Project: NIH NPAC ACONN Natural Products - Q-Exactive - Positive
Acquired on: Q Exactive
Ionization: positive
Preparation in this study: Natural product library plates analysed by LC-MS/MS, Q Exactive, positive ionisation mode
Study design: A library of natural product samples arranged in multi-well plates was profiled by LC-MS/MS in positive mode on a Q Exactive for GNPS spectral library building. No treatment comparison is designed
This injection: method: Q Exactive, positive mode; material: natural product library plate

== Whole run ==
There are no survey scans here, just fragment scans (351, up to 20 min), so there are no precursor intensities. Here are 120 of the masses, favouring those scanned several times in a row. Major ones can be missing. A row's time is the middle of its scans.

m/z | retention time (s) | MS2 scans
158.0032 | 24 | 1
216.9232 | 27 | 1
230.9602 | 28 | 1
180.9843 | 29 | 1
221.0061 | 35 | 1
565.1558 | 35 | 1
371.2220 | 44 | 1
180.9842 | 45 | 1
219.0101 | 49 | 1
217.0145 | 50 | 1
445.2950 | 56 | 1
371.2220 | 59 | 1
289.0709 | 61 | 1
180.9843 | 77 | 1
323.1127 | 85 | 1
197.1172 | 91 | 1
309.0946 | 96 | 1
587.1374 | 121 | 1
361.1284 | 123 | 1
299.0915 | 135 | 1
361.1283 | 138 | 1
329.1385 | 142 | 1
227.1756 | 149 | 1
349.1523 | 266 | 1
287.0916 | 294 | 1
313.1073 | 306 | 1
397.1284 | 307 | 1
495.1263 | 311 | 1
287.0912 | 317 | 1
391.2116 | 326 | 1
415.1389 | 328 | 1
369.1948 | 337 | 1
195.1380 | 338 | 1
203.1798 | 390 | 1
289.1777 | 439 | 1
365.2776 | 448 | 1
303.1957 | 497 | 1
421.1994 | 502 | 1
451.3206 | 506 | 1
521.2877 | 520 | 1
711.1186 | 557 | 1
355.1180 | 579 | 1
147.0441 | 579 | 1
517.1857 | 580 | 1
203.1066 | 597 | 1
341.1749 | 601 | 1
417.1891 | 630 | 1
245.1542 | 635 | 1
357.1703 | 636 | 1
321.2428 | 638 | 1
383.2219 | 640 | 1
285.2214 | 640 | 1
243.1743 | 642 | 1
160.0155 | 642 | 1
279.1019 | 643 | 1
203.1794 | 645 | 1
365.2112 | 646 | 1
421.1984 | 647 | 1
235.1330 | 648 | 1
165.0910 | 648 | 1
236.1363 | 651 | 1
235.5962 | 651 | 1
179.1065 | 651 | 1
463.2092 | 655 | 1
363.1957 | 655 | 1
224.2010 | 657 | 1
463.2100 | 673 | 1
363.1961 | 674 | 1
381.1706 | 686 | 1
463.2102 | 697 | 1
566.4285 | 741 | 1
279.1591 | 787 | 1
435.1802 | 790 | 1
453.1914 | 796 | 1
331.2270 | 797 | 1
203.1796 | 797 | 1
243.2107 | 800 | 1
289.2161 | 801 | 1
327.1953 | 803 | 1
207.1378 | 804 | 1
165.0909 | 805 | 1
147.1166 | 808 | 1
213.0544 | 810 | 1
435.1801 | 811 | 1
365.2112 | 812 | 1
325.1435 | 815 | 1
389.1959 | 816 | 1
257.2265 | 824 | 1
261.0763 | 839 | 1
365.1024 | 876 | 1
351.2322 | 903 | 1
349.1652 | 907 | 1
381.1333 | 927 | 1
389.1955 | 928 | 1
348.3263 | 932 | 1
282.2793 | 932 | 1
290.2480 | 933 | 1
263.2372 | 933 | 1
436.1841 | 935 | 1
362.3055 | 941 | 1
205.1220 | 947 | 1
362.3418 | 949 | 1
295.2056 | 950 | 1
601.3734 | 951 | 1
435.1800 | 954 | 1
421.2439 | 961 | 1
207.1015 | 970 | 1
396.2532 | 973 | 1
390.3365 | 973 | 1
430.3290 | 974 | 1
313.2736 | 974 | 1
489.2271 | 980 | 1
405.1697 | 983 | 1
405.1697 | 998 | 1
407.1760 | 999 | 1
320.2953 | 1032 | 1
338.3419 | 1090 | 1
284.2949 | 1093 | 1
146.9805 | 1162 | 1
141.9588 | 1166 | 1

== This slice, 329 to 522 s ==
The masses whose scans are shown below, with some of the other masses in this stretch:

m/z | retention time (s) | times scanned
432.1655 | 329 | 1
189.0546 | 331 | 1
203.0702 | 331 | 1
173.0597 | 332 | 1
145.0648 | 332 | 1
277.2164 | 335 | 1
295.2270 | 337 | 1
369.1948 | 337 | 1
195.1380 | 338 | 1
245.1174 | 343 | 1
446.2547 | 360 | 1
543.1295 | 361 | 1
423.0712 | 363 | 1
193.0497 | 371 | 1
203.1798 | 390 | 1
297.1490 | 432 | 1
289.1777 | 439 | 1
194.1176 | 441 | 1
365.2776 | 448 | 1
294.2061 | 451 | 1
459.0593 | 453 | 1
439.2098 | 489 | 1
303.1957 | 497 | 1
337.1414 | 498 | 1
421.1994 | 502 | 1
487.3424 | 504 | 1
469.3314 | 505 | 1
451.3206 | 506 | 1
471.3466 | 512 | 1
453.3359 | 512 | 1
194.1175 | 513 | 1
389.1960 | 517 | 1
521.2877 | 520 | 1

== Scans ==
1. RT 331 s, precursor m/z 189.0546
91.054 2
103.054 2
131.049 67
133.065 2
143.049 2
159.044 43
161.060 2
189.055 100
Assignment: Ion formula C11H9O3+; adduct and structure open. Confidence 1.00.
Peak assignments:
  189.055: C11H9O3+ precursor
  159.044: C10H7O2+ (CH2O lost)
  131.049: C9H7O+ (C2H2O2 lost)

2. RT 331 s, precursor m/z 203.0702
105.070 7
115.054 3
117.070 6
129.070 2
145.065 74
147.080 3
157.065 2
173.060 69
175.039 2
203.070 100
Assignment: Ion formula C12H11O3+; adduct and structure open. Confidence 0.97.
Peak assignments:
  203.070: C12H11O3+ precursor
  173.060: C11H9O2+ (CH2O lost)
  145.065: C10H9O+ (C2H2O2 lost)
  117.070: C9H9+ (C3H2O3 lost)
  105.070: C8H9+ (C4H2O3 lost)

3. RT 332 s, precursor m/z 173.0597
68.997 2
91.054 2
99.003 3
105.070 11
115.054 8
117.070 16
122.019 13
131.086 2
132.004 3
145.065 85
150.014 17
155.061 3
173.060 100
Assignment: Ion formula C11H9O2+; adduct and structure open. Confidence 1.00.
Peak assignments:
  173.060: C11H9O2+ precursor
  145.065: C10H9O+ (CO lost)
  117.070: C9H9+ (C2O2 lost)
  115.054: C9H7+ (C2H2O2 lost)

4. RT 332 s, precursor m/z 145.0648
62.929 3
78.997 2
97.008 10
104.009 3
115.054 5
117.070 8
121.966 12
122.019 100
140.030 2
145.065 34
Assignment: Ion formula C10H9O+; adduct and structure open. May be an in-source fragment. Much of the strong signal is not assigned to this ion.

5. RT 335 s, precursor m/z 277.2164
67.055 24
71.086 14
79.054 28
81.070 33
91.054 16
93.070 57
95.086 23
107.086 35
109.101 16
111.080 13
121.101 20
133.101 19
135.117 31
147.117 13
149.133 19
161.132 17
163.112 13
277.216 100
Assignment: Ion formula C18H29O2+; adduct and structure open. Confidence 1.00.
Peak assignments:
  277.216: C18H29O2+ precursor
  163.112: C11H15O+ (C7H14O lost)
  161.132: C12H17+ (C6H12O2 lost)
  149.133: C11H17+ (C7H12O2 lost)
  147.117: C11H15+ (C7H14O2 lost)
  135.117: C10H15+ (C8H14O2 lost)
  133.101: C10H13+ (C8H16O2 lost)
  121.101: C9H13+ (C9H16O2 lost)
  111.080: C7H11O+ (C11H18O lost)
  109.101: C8H13+ (C10H16O2 lost)
  107.086: C8H11+ (C10H18O2 lost)
  95.086: C7H11+ (C11H18O2 lost)
  93.070: C7H9+ (C11H20O2 lost)
  91.054: C7H7+ (C11H22O2 lost)
  81.070: C6H9+ (C12H20O2 lost)
  79.054: C6H7+ (C12H22O2 lost)
  71.086: C5H11+
  67.055: C5H7+

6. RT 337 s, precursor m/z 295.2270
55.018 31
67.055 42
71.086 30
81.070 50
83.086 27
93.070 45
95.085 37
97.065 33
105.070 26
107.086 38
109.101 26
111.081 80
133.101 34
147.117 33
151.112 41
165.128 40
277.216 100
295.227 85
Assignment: Ion formula C18H31O3+; adduct and structure open. Confidence 1.00.
Peak assignments:
  295.227: C18H31O3+ precursor
  277.216: C18H29O2+ (H2O lost)
  165.128: C11H17O+ (C7H14O2 lost)
  151.112: C10H15O+ (C8H16O2 lost)
  147.117: C11H15+ (C7H16O3 lost)
  133.101: C10H13+ (C8H18O3 lost)
  111.081: C7H11O+ (C11H20O2 lost)
  109.101: C8H13+ (C10H18O3 lost)
  107.086: C8H11+ (C10H20O3 lost)
  105.070: C8H9+ (C10H22O3 lost)
  97.065: C6H9O+ (C12H22O2 lost)
  95.085: C7H11+
  93.070: C7H9+
  83.086: C6H11+
  81.070: C6H9+
  71.086: C5H11+
  67.055: C5H7+
  55.018: C3H3O+

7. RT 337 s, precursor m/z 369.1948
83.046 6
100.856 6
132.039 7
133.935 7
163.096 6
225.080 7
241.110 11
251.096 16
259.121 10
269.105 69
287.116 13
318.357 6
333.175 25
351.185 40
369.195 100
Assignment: Reads as metal adduct ion. Confidence 0.64.

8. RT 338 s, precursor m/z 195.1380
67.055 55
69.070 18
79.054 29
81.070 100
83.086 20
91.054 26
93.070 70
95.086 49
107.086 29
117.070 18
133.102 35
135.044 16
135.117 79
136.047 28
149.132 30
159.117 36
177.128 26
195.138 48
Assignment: Ion formula C12H19O2+; adduct and structure open. Confidence 1.00.
Peak assignments:
  195.138: C12H19O2+ precursor
  177.128: C12H17O+ (H2O lost)
  159.117: C12H15+ (2 H2O lost)
  149.132: C11H17+ (CH2O2 lost)
  135.117: C10H15+ (C2H4O2 lost)
  133.102: C10H13+ (C2H6O2 lost)
  117.070: C9H9+
  107.086: C8H11+ (C4H8O2 lost)
  95.086: C7H11+ (C5H8O2 lost)
  93.070: C7H9+ (C5H10O2 lost)
  91.054: C7H7+ (C5H12O2 lost)
  83.086: C6H11+ (C6H8O2 lost)
  81.070: C6H9+ (C6H10O2 lost)
  79.054: C6H7+ (C6H12O2 lost)
  69.070: C5H9+ (C7H10O2 lost)
  67.055: C5H7+ (C7H12O2 lost)

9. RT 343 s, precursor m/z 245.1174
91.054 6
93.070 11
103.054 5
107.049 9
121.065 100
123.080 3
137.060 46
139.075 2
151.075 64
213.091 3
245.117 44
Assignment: Tentatively Batatasin IV, COc1cc(O)cc(CCc2ccccc2O)c1 (C15H16O3, [M+H]+). Confidence 0.64. Class: Stilbenes.
Peak assignments:
  245.117: C15H17O3+ precursor
  151.075: C9H11O2+ (C6H6O lost)
  137.060: C8H9O2+ (C7H8O lost)
  121.065: C8H9O+ (C7H8O2 lost)
  107.049: C7H7O+ (C8H10O2 lost)
  103.054: C8H7+ (C7H10O3 lost)
  93.070: C7H9+ (C8H8O3 lost)
  91.054: C7H7+ (C8H10O3 lost)
Chance of each structure for C15H16O3 [M+H]+:
  Batatasin IV, COc1cc(O)cc(CCc2ccccc2O)c1 (0.64)
  batatasin III, COc1cc(O)cc(CCc2cccc(O)c2)c1 (0.19)
  something else (0.17)

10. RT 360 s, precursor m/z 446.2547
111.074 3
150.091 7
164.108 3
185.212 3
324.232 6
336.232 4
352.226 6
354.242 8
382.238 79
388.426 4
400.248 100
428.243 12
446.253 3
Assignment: Best formula C25H35NO6 as [M+H]+; not identified further.
Peak assignments:
  446.253: C25H36NO6+ precursor
  428.243: C25H34NO5+ (H2O lost)
  400.248: C24H34NO4+ (CH2O2 lost)
  382.238: C24H32NO3+ (CH2O2 + H2O lost)
  354.242: C23H32NO2+ (C2H4O4 lost)
  324.232: C22H30NO+ (C3H6O5 lost)
  150.091: C9H12NO+

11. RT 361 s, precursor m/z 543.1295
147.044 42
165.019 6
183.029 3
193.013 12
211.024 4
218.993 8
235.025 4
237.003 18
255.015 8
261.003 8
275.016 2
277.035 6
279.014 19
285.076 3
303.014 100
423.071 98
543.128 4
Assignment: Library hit: Rhusflavone; C30H22O10; [M+H]+; O1c2cc(O)c(-c3c(O)cc(O)c4c3OC(c3ccc(O)cc3)CC4=O)c(O)c2C(=O)CC1c1ccc(O)cc1. Belongs to Phenylpropanoids and polyketides > Flavonoids.
Peak assignments:
  543.128: C30H23O10+ precursor
  423.071: C22H15O9+ (C8H8O lost)
  285.076: C16H13O5+
  279.014: C12H7O8+
  277.035: C13H9O7+
  235.025: C11H7O6+
  211.024: C9H7O6+
  193.013: C9H5O5+
  183.029: C8H7O5+
  165.019: C8H5O4+
  147.044: C9H7O2+

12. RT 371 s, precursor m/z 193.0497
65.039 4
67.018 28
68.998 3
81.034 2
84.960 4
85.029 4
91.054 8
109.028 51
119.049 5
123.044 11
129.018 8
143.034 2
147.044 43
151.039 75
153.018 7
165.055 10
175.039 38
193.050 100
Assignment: Ion C10H9O4+, likely [M+H]+ of C10H8O4; structure open. Confidence 0.73.
Peak assignments:
  193.050: C10H9O4+ precursor
  175.039: C10H7O3+ (H2O lost)
  165.055: C9H9O3+ (CO lost)
  153.018: C7H5O4+ (C3H4 lost)
  151.039: C8H7O3+ (C2H2O lost)
  147.044: C9H7O2+ (CH2O2 lost)
  129.018: C5H5O4+ (C5H4 lost)
  123.044: C7H7O2+ (C3H2O2 lost)
  119.049: C8H7O+ (C2H2O3 lost)
  109.028: C6H5O2+ (C4H4O2 lost)
  91.054: C7H7+ (C3H2O4 lost)
  85.029: C4H5O2+ (C6H4O2 lost)
  67.018: C4H3O+ (C6H6O3 lost)
  65.039: C5H5+ (C5H4O4 lost)
Chance of each structure for C10H8O4 [M+H]+:
  2,7-dimethylpyrano[3,2-c]pyran-4,5-dione, Cc1cc2oc(C)cc(=O)c2c(=O)o1 (0.08)
  2,3-diacetylcyclohexa-2,5-diene-1,4-dione, CC(=O)C1=C(C(C)=O)C(=O)C=CC1=O (0.04)
  Noreugenin, Cc1cc(=O)c2c(O)cc(O)cc2o1 (0.03)
  something else (0.85)

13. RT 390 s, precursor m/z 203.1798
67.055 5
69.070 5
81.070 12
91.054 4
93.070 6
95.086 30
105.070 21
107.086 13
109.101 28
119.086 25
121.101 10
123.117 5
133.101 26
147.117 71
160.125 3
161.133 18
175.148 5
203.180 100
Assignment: Ion formula C15H23+; adduct and structure open. Confidence 1.00.
Peak assignments:
  203.180: C15H23+ precursor
  175.148: C13H19+ (C2H4 lost)
  161.133: C12H17+ (C3H6 lost)
  147.117: C11H15+ (C4H8 lost)
  133.101: C10H13+ (C5H10 lost)
  123.117: C9H15+ (C6H8 lost)
  121.101: C9H13+ (C6H10 lost)
  119.086: C9H11+ (C6H12 lost)
  109.101: C8H13+ (C7H10 lost)
  107.086: C8H11+ (C7H12 lost)
  105.070: C8H9+ (C7H14 lost)
  95.086: C7H11+ (C8H12 lost)
  93.070: C7H9+ (C8H14 lost)
  91.054: C7H7+ (C8H16 lost)
  81.070: C6H9+ (C9H14 lost)
  69.070: C5H9+ (C10H14 lost)
  67.055: C5H7+ (C10H16 lost)

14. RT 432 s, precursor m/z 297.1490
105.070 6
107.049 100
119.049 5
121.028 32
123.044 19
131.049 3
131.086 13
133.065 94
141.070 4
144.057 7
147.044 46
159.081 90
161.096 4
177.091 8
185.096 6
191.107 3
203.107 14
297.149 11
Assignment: Ion C19H21O3+, likely [M+H]+ of C19H20O3; structure open. Confidence 0.80.
Peak assignments:
  297.149: C19H21O3+ precursor
  203.107: C13H15O2+ (C6H6O lost)
  185.096: C13H13O+ (C6H8O2 lost)
  177.091: C11H13O2+ (C8H8O lost)
  159.081: C11H11O+ (C8H10O2 lost)
  147.044: C9H7O2+ (C10H14O lost)
  133.065: C9H9O+ (C10H12O2 lost)
  131.086: C10H11+ (C9H10O3 lost)
  123.044: C7H7O2+ (C12H14O lost)
  121.028: C7H5O2+ (C12H16O lost)
  119.049: C8H7O+ (C11H14O2 lost)
  107.049: C7H7O+ (C12H14O2 lost)
  105.070: C8H9+ (C11H12O3 lost)

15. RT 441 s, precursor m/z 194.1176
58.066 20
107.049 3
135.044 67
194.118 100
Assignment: Tentatively (4-carboxyphenyl)methyl-trimethylazanium, C[N+](C)(C)Cc1ccc(C(=O)O)cc1 (C11H16NO2, [M]+). Confidence 0.58.
Peak assignments:
  194.118: C11H16NO2+ precursor
  135.044: C8H7O2+ (C3H9N lost)
  107.049: C7H7O+ (C4H9NO lost)
  58.066: C3H8N+ (C8H8O2 lost)
Chance of each structure for C11H16NO2 [M]+:
  (4-carboxyphenyl)methyl-trimethylazanium, C[N+](C)(C)Cc1ccc(C(=O)O)cc1 (0.58)
  (3-carboxyphenyl)methyl-trimethylazanium, C[N+](C)(C)Cc1cccc(C(=O)O)c1 (0.06)
  something else (0.36)

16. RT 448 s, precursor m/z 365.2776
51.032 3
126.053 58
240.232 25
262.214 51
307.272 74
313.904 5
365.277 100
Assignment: [M+Na]+ of C19H38N2O3: Lauramidopropyl betaine, CCCCCCCCCCCC(=O)NCCC[N+](C)(C)CC(=O)[O-], or an isomer much like it. Confidence 0.94. Class: Carboxylic acids and derivatives.
Peak assignments:
  365.277: C19H38N2NaO3+ precursor
  307.272: C17H36N2NaO+ (C2H2O2 lost)
  262.214: C15H29NNaO+ (C4H9NO2 lost)
  240.232: C15H30NO+ (C4H8NNaO2 lost)
  126.053: C4H9NNaO2+

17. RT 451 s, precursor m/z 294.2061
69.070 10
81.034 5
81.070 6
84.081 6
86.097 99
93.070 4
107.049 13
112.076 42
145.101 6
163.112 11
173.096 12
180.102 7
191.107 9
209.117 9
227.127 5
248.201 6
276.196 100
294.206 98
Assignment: Ion formula C17H28NO3+; adduct and structure open. Confidence 0.99.
Peak assignments:
  294.206: C17H28NO3+ precursor
  276.196: C17H26NO2+ (H2O lost)
  248.201: C16H26NO+ (CH2O2 lost)
  209.117: C12H17O3+ (C5H11N lost)
  191.107: C12H15O2+ (C5H13NO lost)
  180.102: C10H14NO2+ (C7H14O lost)
  163.112: C11H15O+ (C6H13NO2 lost)
  145.101: C11H13+ (C6H15NO3 lost)
  112.076: C6H10NO+ (C11H18O2 lost)
  107.049: C7H7O+ (C10H21NO2 lost)
  93.070: C7H9+
  86.097: C5H12N+
  84.081: C5H10N+
  81.070: C6H9+
  81.034: C5H5O+
  69.070: C5H9+

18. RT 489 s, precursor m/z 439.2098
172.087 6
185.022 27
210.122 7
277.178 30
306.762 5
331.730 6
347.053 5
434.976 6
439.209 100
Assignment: Best ion formula, uncertain: C24H32NaO6+. Confidence 0.60.
Peak assignments:
  439.209: C24H32NaO6+ precursor
  277.178: C15H26NaO3+ (C9H6O3 lost)
  185.022: C9H6NaO3+
  172.087: C10H13NaO+•

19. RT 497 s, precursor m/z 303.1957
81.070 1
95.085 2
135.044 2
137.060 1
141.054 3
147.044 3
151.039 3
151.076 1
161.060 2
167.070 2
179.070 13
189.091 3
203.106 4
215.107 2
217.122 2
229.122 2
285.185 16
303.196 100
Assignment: Ion formula C19H27O3+; adduct and structure open. Confidence 1.00.
Peak assignments:
  303.196: C19H27O3+ precursor
  285.185: C19H25O2+ (H2O lost)
  229.122: C15H17O2+ (C4H10O lost)
  217.122: C14H17O2+ (C5H10O lost)
  215.107: C14H15O2+ (C5H12O lost)
  203.106: C13H15O2+ (C6H12O lost)
  189.091: C12H13O2+ (C7H14O lost)
  179.070: C10H11O3+ (C9H16 lost)
  167.070: C9H11O3+ (C10H16 lost)
  161.060: C10H9O2+ (C9H18O lost)
  151.076: C9H11O2+ (C10H16O lost)
  151.039: C8H7O3+ (C11H20 lost)
  147.044: C9H7O2+ (C10H20O lost)
  141.054: C7H9O3+ (C12H18 lost)
  137.060: C8H9O2+ (C11H18O lost)
  135.044: C8H7O2+ (C11H20O lost)
  95.085: C7H11+
  81.070: C6H9+

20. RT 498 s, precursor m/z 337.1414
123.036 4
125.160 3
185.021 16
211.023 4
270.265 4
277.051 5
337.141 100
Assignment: Best ion formula, uncertain: C19H22NaO4+. A better scan would help confirm this.

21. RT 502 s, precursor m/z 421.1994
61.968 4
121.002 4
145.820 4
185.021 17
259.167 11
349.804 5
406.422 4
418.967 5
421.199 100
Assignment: Best ion formula, uncertain: C24H30NaO5+. A better scan would help confirm this. Confidence 0.88.
Peak assignments:
  421.199: C24H30NaO5+ precursor
  259.167: C15H24NaO2+ (C9H6O3 lost)
  185.021: C9H6NaO3+

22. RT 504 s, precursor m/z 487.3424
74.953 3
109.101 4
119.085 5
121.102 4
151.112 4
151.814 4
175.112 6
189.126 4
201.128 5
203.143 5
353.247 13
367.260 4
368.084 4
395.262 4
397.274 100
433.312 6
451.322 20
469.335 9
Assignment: [M+H]+, C30H46O5, C1CC(=O)C(C)(C)C2CCC3(C)C(C=CC4=C(C(C)CC(O)C(O)C(C)(C)O)C(=O)CC43C)C12C, 11-Anhydro-16-oxoalisol A [level 2]. Compound class: Lipids and lipid-like molecules / Prenol lipids.
Peak assignments:
  451.322: C30H43O3+ (2 H2O lost)
  397.274: C26H37O3+ (C4H10O2 lost)
  353.247: C24H33O2+ (C6H14O3 lost)
  203.143: C14H19O+
  201.128: C14H17O+
  175.112: C12H15O+
  119.085: C9H11+

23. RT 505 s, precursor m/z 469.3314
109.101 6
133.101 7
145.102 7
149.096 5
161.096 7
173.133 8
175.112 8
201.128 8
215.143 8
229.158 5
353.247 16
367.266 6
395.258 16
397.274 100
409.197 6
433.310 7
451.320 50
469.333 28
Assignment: Elutes with scan 22, and the two masses fit one molecule, C30H46O5, as [M+H]+ there and [M+H-H2O]+ here. That would make the ion C30H45O4+.
Peak assignments:
  469.333: C30H45O4+ precursor
  451.320: C30H43O3+ (H2O lost)
  433.310: C30H41O2+ (2 H2O lost)
  397.274: C26H37O3+ (C4H8O lost)
  395.258: C26H35O3+ (C4H10O lost)
  353.247: C24H33O2+ (C6H12O2 lost)
  229.158: C16H21O+
  215.143: C15H19O+
  201.128: C14H17O+
  175.112: C12H15O+
  173.133: C13H17+
  161.096: C11H13O+
  149.096: C10H13O+
  145.102: C11H13+
  133.101: C10H13+
  109.101: C8H13+

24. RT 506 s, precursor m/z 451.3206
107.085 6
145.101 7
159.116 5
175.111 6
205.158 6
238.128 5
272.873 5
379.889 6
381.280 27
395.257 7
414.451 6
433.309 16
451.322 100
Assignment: Ion formula C30H43O3+; adduct and structure open. Confidence 0.98. Class: Prenol lipids.
Peak assignments:
  451.322: C30H43O3+ precursor
  395.257: C26H35O3+ (C4H8 lost)
  381.280: C26H37O2+ (C4H6O lost)
  205.158: C14H21O+
  175.111: C12H15O+
  145.101: C11H13+
  107.085: C8H11+

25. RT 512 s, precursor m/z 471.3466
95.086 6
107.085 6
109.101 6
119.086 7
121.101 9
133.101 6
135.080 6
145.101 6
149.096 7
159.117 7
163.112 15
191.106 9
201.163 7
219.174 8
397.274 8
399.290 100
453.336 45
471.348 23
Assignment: Ion formula C30H47O4+; adduct and structure open. Confidence 1.00. Class: Prenol lipids.
Peak assignments:
  471.348: C30H47O4+ precursor
  453.336: C30H45O3+ (H2O lost)
  399.290: C26H39O3+ (C4H8O lost)
  397.274: C26H37O3+ (C4H10O lost)
  219.174: C15H23O+
  201.163: C15H21+
  191.106: C12H15O2+
  163.112: C11H15O+
  159.117: C12H15+
  149.096: C10H13O+
  145.101: C11H13+
  135.080: C9H11O+
  133.101: C10H13+
  121.101: C9H13+
  119.086: C9H11+
  109.101: C8H13+
  107.085: C8H11+
  95.086: C7H11+

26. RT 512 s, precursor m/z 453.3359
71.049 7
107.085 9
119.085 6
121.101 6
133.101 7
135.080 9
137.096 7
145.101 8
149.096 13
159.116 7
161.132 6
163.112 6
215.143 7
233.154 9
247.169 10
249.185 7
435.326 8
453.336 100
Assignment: Ion formula C30H45O3+; adduct and structure open. Confidence 0.98.
Peak assignments:
  453.336: C30H45O3+ precursor
  435.326: C30H43O2+ (H2O lost)
  249.185: C16H25O2+
  247.169: C16H23O2+
  233.154: C15H21O2+
  215.143: C15H19O+
  163.112: C11H15O+
  161.132: C12H17+
  159.116: C12H15+
  149.096: C10H13O+
  145.101: C11H13+
  137.096: C9H13O+
  135.080: C9H11O+
  133.101: C10H13+
  121.101: C9H13+
  119.085: C9H11+
  107.085: C8H11+
  71.049: C4H7O+

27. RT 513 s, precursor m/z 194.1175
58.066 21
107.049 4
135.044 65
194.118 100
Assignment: Tentatively (4-carboxyphenyl)methyl-trimethylazanium, C[N+](C)(C)Cc1ccc(C(=O)O)cc1 (C11H16NO2, [M]+). Confidence 0.58.
Peak assignments:
  194.118: C11H16NO2+ precursor
  135.044: C8H7O2+ (C3H9N lost)
  107.049: C7H7O+ (C4H9NO lost)
  58.066: C3H8N+ (C8H8O2 lost)
Chance of each structure for C11H16NO2 [M]+:
  (4-carboxyphenyl)methyl-trimethylazanium, C[N+](C)(C)Cc1ccc(C(=O)O)cc1 (0.58)
  (3-carboxyphenyl)methyl-trimethylazanium, C[N+](C)(C)Cc1cccc(C(=O)O)c1 (0.06)
  something else (0.36)

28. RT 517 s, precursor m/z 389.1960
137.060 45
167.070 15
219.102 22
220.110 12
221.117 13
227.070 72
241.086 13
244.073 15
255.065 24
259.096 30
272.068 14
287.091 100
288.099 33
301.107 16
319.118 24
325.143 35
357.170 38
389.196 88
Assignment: Level 2: Gomisin J | C22H28O6 | [M+H]+ | COc1c(O)cc2c(c1OC)-c1c(cc(O)c(OC)c1OC)CC(C)C(C)C2. Belongs to Phenylpropanoids and polyketides / Tannins.
Peak assignments:
  389.196: C22H29O6+ precursor
  357.170: C21H25O5+ (CH4O lost)
  325.143: C20H21O4+
  319.118: C17H19O6+ (C5H10 lost)
  301.107: C17H17O5+ (C5H12O lost)
  288.099: C16H16O5+•
  287.091: C16H15O5+ (C6H14O lost)
  272.068: C15H12O5+•
  259.096: C15H15O4+ (C7H14O2 lost)
  244.073: C14H12O4+•
  241.086: C15H13O3+ (C7H16O3 lost)
  227.070: C14H11O3+ (C8H18O3 lost)
  221.117: C13H17O3+ (C9H12O3 lost)
  220.110: C13H16O3+•
  219.102: C13H15O3+ (C9H14O3 lost)
  167.070: C9H11O3+
  137.060: C8H9O2+

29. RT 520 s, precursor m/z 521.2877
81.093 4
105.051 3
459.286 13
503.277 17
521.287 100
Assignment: Ion C30H42NaO6+, likely [M+Na]+ of C30H42O6; structure open. Confidence 0.74.
Peak assignments:
  521.287: C30H42NaO6+ precursor
  503.277: C30H40NaO5+ (H2O lost)
  459.286: C29H40NaO3+ (CH2O3 lost)

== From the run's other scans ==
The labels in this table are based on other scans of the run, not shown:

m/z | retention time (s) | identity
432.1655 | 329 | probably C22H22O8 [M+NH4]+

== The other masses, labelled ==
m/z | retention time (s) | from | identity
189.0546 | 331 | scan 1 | C11H9O3+
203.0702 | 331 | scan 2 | C12H11O3+
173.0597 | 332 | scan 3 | C11H9O2+
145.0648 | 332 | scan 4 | probably C10H9O+ (the spectrum may be mixed)
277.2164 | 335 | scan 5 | C18H29O2+
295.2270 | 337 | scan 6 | C18H31O3+
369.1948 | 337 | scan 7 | probably a metal adduct ion
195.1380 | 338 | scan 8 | C12H19O2+
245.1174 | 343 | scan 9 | tentatively Batatasin IV, C15H16O3 [M+H]+
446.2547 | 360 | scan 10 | probably C25H35NO6 [M+H]+
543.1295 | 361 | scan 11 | putatively Rhusflavone, C30H22O10 [M+H]+
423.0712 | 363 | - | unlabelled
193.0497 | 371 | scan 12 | probably C10H8O4 [M+H]+
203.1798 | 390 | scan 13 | C15H23+
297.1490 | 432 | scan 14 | probably C19H20O3 [M+H]+
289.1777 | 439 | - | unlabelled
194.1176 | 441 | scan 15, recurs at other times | tentatively (4-carboxyphenyl)methyl-trimethylazanium, C11H16NO2 [M]+, usually a lab contaminant (perhaps background, or a peak's tail)
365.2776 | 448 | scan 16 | Lauramidopropyl betaine or an isomer, C19H38N2O3 [M+Na]+, usually a lab contaminant
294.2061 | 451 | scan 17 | C17H28NO3+
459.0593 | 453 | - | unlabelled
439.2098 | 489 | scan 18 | tentatively C24H32NaO6+
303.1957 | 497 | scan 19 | C19H27O3+
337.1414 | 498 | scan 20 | tentatively C19H22NaO4+
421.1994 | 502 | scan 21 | tentatively C24H30NaO5+
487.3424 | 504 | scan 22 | putatively 11-Anhydro-16-oxoalisol A, C30H46O5 [M+H]+
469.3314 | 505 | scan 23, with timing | probably [M+H-H2O]+ of the molecule that gives 487.3424 (putatively 11-Anhydro-16-oxoalisol A)
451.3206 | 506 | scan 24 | C30H43O3+
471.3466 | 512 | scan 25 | C30H47O4+
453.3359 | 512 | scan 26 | C30H45O3+
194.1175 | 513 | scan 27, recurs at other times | tentatively (4-carboxyphenyl)methyl-trimethylazanium, C11H16NO2 [M]+, usually a lab contaminant (perhaps background, or a peak's tail)
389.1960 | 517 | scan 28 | putatively Gomisin J, C22H28O6 [M+H]+
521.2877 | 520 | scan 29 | probably C30H42O6 [M+Na]+

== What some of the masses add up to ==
- At 504 s, 2 masses probably come from one molecule, putatively 11-Anhydro-16-oxoalisol A (C30H46O5): 487.3424 [M+H]+ and 469.3314 [M+H-H2O]+.